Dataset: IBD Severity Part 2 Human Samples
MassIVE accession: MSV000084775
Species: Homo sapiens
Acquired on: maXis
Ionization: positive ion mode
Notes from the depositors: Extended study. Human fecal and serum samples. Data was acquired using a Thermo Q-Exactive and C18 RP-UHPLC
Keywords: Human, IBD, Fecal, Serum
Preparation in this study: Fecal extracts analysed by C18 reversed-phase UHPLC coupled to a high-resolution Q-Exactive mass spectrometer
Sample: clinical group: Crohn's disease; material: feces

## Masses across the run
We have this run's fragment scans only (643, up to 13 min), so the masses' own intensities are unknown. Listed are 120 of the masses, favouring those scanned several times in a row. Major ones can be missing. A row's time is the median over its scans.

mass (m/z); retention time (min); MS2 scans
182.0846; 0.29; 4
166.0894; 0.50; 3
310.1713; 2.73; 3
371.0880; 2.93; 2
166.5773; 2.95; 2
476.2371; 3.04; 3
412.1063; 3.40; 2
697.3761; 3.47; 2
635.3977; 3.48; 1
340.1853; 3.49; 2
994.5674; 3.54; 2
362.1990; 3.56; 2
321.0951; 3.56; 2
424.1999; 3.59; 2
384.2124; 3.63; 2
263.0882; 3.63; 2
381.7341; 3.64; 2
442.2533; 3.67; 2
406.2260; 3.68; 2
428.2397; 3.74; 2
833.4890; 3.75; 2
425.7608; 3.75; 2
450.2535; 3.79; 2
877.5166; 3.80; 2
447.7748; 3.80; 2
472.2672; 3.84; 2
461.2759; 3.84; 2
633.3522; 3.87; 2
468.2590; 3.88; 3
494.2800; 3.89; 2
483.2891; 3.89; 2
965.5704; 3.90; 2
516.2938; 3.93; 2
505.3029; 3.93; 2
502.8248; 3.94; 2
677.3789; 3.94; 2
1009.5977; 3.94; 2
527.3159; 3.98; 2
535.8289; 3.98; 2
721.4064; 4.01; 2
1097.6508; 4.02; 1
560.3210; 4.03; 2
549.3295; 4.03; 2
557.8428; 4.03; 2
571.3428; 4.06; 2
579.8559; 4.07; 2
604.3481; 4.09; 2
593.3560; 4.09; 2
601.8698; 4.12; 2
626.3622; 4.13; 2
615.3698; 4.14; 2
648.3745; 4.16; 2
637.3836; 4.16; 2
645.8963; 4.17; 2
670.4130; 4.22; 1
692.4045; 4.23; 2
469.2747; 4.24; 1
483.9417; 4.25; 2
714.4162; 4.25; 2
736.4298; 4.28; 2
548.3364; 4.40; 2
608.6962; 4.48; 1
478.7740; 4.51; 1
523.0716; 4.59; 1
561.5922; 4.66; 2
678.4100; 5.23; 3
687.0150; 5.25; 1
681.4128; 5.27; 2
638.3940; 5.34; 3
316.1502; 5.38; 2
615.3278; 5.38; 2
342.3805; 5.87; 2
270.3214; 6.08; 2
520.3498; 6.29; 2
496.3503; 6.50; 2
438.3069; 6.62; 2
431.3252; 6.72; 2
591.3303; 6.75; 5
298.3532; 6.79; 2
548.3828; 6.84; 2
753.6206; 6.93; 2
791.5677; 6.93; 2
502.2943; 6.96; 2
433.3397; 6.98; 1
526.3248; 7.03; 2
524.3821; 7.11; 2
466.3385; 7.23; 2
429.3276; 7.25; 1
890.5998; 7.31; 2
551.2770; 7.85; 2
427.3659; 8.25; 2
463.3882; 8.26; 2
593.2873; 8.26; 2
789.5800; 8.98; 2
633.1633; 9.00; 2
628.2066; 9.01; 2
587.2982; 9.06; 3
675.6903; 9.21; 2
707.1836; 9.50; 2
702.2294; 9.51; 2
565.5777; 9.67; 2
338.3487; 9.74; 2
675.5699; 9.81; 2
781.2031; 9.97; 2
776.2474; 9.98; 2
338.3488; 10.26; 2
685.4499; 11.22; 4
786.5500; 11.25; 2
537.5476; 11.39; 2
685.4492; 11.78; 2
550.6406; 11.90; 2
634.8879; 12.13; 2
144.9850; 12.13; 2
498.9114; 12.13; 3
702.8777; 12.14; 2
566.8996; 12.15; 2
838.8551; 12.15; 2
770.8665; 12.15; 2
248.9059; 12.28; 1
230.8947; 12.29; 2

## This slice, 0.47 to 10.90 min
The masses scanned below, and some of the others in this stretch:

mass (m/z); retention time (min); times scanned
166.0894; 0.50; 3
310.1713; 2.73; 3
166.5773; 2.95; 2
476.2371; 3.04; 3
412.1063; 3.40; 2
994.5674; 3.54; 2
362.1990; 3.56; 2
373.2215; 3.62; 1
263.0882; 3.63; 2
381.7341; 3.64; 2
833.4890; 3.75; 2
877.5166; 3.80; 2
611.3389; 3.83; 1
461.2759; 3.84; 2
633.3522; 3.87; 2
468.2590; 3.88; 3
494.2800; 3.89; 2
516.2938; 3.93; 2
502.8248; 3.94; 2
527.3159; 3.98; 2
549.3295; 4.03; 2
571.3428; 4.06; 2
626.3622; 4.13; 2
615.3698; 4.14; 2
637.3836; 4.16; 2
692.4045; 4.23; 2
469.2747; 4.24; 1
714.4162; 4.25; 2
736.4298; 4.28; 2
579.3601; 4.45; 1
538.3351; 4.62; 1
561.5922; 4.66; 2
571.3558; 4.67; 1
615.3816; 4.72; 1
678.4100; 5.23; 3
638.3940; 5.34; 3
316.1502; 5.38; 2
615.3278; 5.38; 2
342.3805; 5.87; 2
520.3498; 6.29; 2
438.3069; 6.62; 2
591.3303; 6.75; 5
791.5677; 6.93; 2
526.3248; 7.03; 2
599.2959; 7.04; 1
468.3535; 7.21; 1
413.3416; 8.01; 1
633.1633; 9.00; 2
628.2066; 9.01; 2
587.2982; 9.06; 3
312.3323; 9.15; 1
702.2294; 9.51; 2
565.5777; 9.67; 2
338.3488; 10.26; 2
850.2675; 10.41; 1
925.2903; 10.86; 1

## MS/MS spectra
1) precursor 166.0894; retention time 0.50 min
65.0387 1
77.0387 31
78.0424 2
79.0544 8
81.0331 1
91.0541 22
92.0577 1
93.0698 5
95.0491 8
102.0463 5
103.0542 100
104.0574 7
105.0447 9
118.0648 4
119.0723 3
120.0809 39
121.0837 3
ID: [M+H]+ of C9H11NO2; a weak lead is Phenylalanine, NC(Cc1ccccc1)C(=O)O or something close to it. (p = 0.54).
Structure candidates for C9H11NO2 [M+H]+, most likely first:
- Phenylalanine, NC(Cc1ccccc1)C(=O)O: 0.36
- none of these: 0.64
Peaks:
- 120.0809 C8H10N+ loss of CH2O2
- 118.0648 C8H8N+ loss of CH4O2
- 103.0542 C8H7+ loss of CH5NO2
- 95.0491 C6H7O+ loss of C3H5NO
- 93.0698 C7H9+ loss of C2H3NO2
- 91.0541 C7H7+ loss of C2H5NO2
- 79.0544 C6H7+ loss of C3H5NO2
- 77.0387 C6H5+ loss of C3H7NO2

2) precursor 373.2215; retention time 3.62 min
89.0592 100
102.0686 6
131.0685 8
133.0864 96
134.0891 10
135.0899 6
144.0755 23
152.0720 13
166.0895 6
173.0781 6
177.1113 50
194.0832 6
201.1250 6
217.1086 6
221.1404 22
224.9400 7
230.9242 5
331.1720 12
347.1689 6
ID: Reads as magnesium adduct ion (MgC17H35NO4S+). (p = 0.54)

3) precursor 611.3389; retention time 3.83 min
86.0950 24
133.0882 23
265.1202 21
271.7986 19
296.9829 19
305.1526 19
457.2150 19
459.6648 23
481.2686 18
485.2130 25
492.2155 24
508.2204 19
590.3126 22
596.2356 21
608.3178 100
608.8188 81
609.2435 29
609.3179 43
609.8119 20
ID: Tentative composition C33H45N4O7+. What was isolated is the M+2 isotope of that ion.

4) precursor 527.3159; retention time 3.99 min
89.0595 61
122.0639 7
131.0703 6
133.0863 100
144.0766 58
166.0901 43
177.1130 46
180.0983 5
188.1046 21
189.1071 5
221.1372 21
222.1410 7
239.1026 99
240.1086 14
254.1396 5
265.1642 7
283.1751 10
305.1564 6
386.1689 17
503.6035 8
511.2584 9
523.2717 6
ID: Tentative composition C30H43N2O6+. Another ion of the same compound would help confirm this. (p = 0.69).
Peaks:
- 265.1642 C12H25O6+
- 188.1046 C12H14NO+
- 131.0703 C6H11O3+

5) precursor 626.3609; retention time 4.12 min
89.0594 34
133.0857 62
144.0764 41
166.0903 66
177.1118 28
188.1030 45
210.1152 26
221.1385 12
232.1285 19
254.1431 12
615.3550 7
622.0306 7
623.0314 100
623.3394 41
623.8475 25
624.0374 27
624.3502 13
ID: Tentative composition C34H49N4O7+. What was isolated is the M+1 isotope of that ion. (p = 0.68)

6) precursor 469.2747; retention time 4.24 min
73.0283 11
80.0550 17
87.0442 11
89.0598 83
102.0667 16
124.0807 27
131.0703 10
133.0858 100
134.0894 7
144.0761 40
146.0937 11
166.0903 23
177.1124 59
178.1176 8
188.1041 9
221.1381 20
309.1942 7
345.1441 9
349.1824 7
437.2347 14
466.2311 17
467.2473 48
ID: Tentative composition C27H42KO4+. Another ion of the same compound would help confirm this. (p = 0.84).
Peaks:
- 345.1441 C18H26KO4+ loss of C9H16
- 309.1942 C20H30K+ loss of C7H12O4
- 131.0703 C6H11O3+
- 87.0442 C4H7O2+
- 73.0283 C3H5O2+

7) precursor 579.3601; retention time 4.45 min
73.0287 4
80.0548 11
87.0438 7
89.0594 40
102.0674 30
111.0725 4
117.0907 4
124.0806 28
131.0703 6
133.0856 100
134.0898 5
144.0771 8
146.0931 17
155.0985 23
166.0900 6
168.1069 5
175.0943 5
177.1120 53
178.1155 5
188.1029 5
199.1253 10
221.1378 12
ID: Tentative composition C33H47N4O5+. A better scan would help confirm this. (p = 0.66).
Peaks:
- 188.1029 C7H14N3O3+
- 131.0703 C6H11O3+
- 87.0438 C4H7O2+
- 73.0287 C3H5O2+

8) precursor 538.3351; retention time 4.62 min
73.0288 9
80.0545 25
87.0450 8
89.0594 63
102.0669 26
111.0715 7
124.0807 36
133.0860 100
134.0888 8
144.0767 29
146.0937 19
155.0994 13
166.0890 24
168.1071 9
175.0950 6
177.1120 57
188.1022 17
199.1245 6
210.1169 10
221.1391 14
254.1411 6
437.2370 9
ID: Tentative composition C29H48NO8+. A better scan would help confirm this. (p = 0.66).
Peaks:
- 175.0950 C8H15O4+
- 87.0450 C4H7O2+
- 73.0288 C3H5O2+

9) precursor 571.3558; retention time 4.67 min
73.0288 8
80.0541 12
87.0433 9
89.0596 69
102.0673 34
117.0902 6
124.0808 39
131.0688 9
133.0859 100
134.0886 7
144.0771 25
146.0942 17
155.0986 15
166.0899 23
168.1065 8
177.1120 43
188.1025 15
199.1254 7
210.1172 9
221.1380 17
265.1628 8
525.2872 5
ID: Tentative composition C30H51O10+. A better scan would help confirm this. (p = 0.53).
Structure candidates for C30H50O10 [M+H]+, most likely first:
- CC(CCC(=O)O)C1CCC2C3C(O)CC4CC(OC5OC(CO)C(O)C(O)C5O)CCC4(C)C3CC(O)C12C: 0.19
- none of these: 0.81
Peaks:
- 265.1628 C12H25O6+
- 131.0688 C6H11O3+
- 117.0902 C6H13O2+
- 89.0596 C4H9O2+
- 87.0433 C4H7O2+
- 73.0288 C3H5O2+

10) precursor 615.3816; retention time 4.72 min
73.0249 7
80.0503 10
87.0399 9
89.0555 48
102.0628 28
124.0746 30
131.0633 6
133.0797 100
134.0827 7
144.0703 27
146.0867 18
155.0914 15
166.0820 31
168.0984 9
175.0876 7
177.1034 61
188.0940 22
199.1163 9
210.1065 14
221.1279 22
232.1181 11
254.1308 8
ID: Tentative composition C32H55O11+. A better scan would help confirm this. Much of the strong signal is not assigned to this ion.

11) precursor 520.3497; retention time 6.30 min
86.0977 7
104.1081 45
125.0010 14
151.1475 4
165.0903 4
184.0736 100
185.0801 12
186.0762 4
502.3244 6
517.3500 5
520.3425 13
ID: Ion C26H51NO7P+, likely [M+H]+ of C26H50NO7P; structure open. (p = 0.96).
Peaks:
- 520.3425 C26H51NO7P+ (precursor)
- 502.3244 C26H49NO6P+ loss of H2O
- 185.0801 C9H13O4+
- 151.1475 C11H19+
- 104.1081 C5H14NO+
- 86.0977 C5H12N+

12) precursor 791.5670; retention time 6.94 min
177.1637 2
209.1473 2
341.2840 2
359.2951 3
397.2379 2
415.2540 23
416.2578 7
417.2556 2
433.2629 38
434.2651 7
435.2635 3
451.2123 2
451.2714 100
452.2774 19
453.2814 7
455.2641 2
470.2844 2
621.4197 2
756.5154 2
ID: Tentative composition C48H80KO6+. Another ion of the same compound would help confirm this. Much of the strong signal is not assigned to this ion.

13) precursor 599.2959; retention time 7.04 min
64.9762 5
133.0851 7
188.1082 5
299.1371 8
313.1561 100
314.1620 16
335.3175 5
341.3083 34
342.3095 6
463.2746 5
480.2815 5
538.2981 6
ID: [M+H]+ of C34H38N4O6; a weak lead is C=CC1=C(C)C(=Cc2[nH]c(Cc3[nH]c(C=C4NC(=O)C(C)=C4C=C)c(C)c3CCC(=O)O)c(CCC(=O)OC)c2C)NC1=O or something close to it. (p = 0.50).
Structure candidates for C34H38N4O6 [M+H]+, most likely first:
- C=CC1=C(C)C(=Cc2[nH]c(Cc3[nH]c(C=C4NC(=O)C(C)=C4C=C)c(C)c3CCC(=O)O)c(CCC(=O)OC)c2C)NC1=O: 0.17
- C=CC1=C(C)C(=O)NC1=Cc1[nH]c(C(C)c2[nH]c(C=C3NC(=O)C(C)=C3C=C)c(C)c2CCC(=O)O)c(CCC(=O)O)c1C: 0.10
- C=CC1=C(C)C(=Cc2[nH]c(Cc3[nH]c(C=C4NC(=O)C(C)=C4C=C)c(C)c3CCC(=O)OC)c(CCC(=O)O)c2C)NC1=O: 0.08
- C=CC1=C(C)C(=O)NC1=Cc1[nH]c(Cc2[nH]c(C=C3NC(=O)C(C)=C3C=C)c(C)c2CCC(=O)OC)c(CCC(=O)O)c1C: 0.05
- none of these: 0.60
Peaks:
- 463.2746 C32H35N2O+ loss of C2H4N2O5
- 299.1371 C17H19N2O3+
- 188.1082 C12H14NO+

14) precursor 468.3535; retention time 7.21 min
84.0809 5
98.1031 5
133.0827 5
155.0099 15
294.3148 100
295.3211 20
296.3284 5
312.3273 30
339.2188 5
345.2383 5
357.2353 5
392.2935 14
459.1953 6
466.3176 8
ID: Likely the lipid LPE O-18:0 (C23H50NO6P, [M+H]+). (p = 0.85).
Peaks:
- 392.2935 C20H43NO4P+ loss of C3H8O2
- 357.2353 C16H38O6P+ loss of C7H13N
- 312.3273 C20H42NO+ loss of C3H9O5P
- 296.3284 C20H42N+ loss of C3H9O6P
- 294.3148 C20H40N+
- 155.0099 C3H8O5P+
- 84.0809 C5H10N+

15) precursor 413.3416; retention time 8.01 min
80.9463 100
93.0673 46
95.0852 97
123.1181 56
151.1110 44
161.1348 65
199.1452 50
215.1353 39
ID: Tentative composition C28H45O2+.

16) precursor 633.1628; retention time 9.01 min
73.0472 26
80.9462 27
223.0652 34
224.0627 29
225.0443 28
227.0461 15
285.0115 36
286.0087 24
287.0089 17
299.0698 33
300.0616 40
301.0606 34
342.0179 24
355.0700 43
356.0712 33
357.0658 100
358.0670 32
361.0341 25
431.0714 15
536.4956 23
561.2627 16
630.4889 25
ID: Likely siloxane background ion. A better scan would help confirm this. (p = 0.93)

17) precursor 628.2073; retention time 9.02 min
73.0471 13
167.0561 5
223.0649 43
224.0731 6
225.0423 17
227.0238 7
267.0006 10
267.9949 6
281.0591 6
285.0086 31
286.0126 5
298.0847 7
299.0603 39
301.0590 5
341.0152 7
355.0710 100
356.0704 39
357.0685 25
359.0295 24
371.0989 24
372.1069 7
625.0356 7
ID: Likely siloxane background ion. (p = 0.95)

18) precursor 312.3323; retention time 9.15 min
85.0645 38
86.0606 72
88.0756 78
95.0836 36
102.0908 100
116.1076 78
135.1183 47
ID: Tentative composition C20H42NO+. (p = 0.60).
Peaks:
- 116.1076 C6H14NO+ loss of C14H28
- 102.0908 C5H12NO+
- 95.0836 C7H11+
- 88.0756 C4H10NO+
- 86.0606 C4H8NO+
- 85.0645 C5H9O+

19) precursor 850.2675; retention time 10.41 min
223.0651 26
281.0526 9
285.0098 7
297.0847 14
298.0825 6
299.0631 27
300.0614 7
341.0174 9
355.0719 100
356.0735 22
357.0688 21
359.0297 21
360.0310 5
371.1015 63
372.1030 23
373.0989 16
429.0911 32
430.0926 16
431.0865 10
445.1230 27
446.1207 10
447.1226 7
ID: Likely siloxane background ion. (p = 0.95)

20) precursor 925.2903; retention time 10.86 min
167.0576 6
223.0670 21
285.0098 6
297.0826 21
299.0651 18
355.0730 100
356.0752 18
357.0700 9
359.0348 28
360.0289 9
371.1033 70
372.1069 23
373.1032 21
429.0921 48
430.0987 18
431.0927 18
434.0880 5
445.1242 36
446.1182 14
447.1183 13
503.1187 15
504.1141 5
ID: Likely siloxane background ion. (p = 0.95)

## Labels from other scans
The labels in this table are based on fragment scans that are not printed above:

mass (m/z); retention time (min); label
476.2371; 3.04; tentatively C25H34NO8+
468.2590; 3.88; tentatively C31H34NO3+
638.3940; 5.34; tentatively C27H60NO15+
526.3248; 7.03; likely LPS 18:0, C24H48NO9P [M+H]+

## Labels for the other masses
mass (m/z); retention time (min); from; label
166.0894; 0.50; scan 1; tentatively Phenylalanine or an isomer, C9H11NO2 [M+H]+
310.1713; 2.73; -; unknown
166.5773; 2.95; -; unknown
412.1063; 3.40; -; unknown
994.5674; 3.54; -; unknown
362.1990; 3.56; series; likely a PEG-type polymer or detergent, one of a series 44.026 Da apart in neutral mass
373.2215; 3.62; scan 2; probably a magnesium adduct ion
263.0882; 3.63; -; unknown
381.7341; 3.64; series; likely a PEG-type polymer or detergent, one of a series 44.026 Da apart in neutral mass
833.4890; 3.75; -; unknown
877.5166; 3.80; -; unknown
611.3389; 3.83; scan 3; perhaps an isotope peak of C33H45N4O7+, in a PEG-type series, so probably a contaminant
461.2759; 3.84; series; likely a PEG-type polymer or detergent, one of a series 44.026 Da apart in neutral mass
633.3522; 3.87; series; likely a PEG-type polymer or detergent, one of a series 44.026 Da apart in neutral mass
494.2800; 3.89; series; likely a PEG-type polymer or detergent, one of a series 44.026 Da apart in neutral mass
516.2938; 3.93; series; likely a PEG-type polymer or detergent, one of a series 44.026 Da apart in neutral mass
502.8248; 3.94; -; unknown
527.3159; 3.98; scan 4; tentatively C30H43N2O6+
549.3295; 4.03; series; likely a PEG-type polymer or detergent, one of a series 44.026 Da apart in neutral mass
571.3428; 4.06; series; likely a PEG-type polymer or detergent, one of a series 44.026 Da apart in neutral mass
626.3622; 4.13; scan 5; perhaps an isotope peak of C34H49N4O7+, in a PEG-type series, so probably a contaminant
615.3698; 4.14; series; likely a PEG-type polymer or detergent, one of a series 44.026 Da apart in neutral mass
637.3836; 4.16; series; likely a PEG-type polymer or detergent, one of a series 44.026 Da apart in neutral mass
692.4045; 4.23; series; likely a PEG-type polymer or detergent, one of a series 44.026 Da apart in neutral mass
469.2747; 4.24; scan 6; tentatively C27H42KO4+
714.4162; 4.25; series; likely a PEG-type polymer or detergent, one of a series 44.026 Da apart in neutral mass
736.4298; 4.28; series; likely a PEG-type polymer or detergent, one of a series 44.026 Da apart in neutral mass
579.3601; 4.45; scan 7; tentatively C33H47N4O5+
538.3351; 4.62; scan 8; tentatively C29H48NO8+
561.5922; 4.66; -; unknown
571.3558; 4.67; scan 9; tentatively C30H51O10+
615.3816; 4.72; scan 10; tentatively C32H55O11+ (the spectrum may be mixed)
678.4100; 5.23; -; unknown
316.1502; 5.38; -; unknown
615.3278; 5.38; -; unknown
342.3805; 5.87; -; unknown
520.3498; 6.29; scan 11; probably C26H50NO7P [M+H]+
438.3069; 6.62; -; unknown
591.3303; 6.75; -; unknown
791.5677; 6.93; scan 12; tentatively C48H80KO6+ (the spectrum may be mixed)
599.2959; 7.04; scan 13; tentatively C=CC1=C(C)C(=Cc2[nH]c(Cc3[nH]c(C=C4NC(=O)C(C)=C4C=C)c(C)c3CCC(=O)O)c(CCC(=O)OC)c2C)NC1=O or an isomer, C34H38N4O6 [M+H]+
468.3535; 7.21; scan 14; likely LPE O-18:0, C23H50NO6P [M+H]+
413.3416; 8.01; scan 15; tentatively C28H45O2+
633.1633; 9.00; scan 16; probably a siloxane background ion
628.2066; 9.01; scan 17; probably a siloxane background ion
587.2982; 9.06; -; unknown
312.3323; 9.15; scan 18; tentatively C20H42NO+
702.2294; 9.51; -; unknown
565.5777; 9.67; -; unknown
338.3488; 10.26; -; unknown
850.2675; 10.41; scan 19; probably a siloxane background ion
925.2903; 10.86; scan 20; probably a siloxane background ion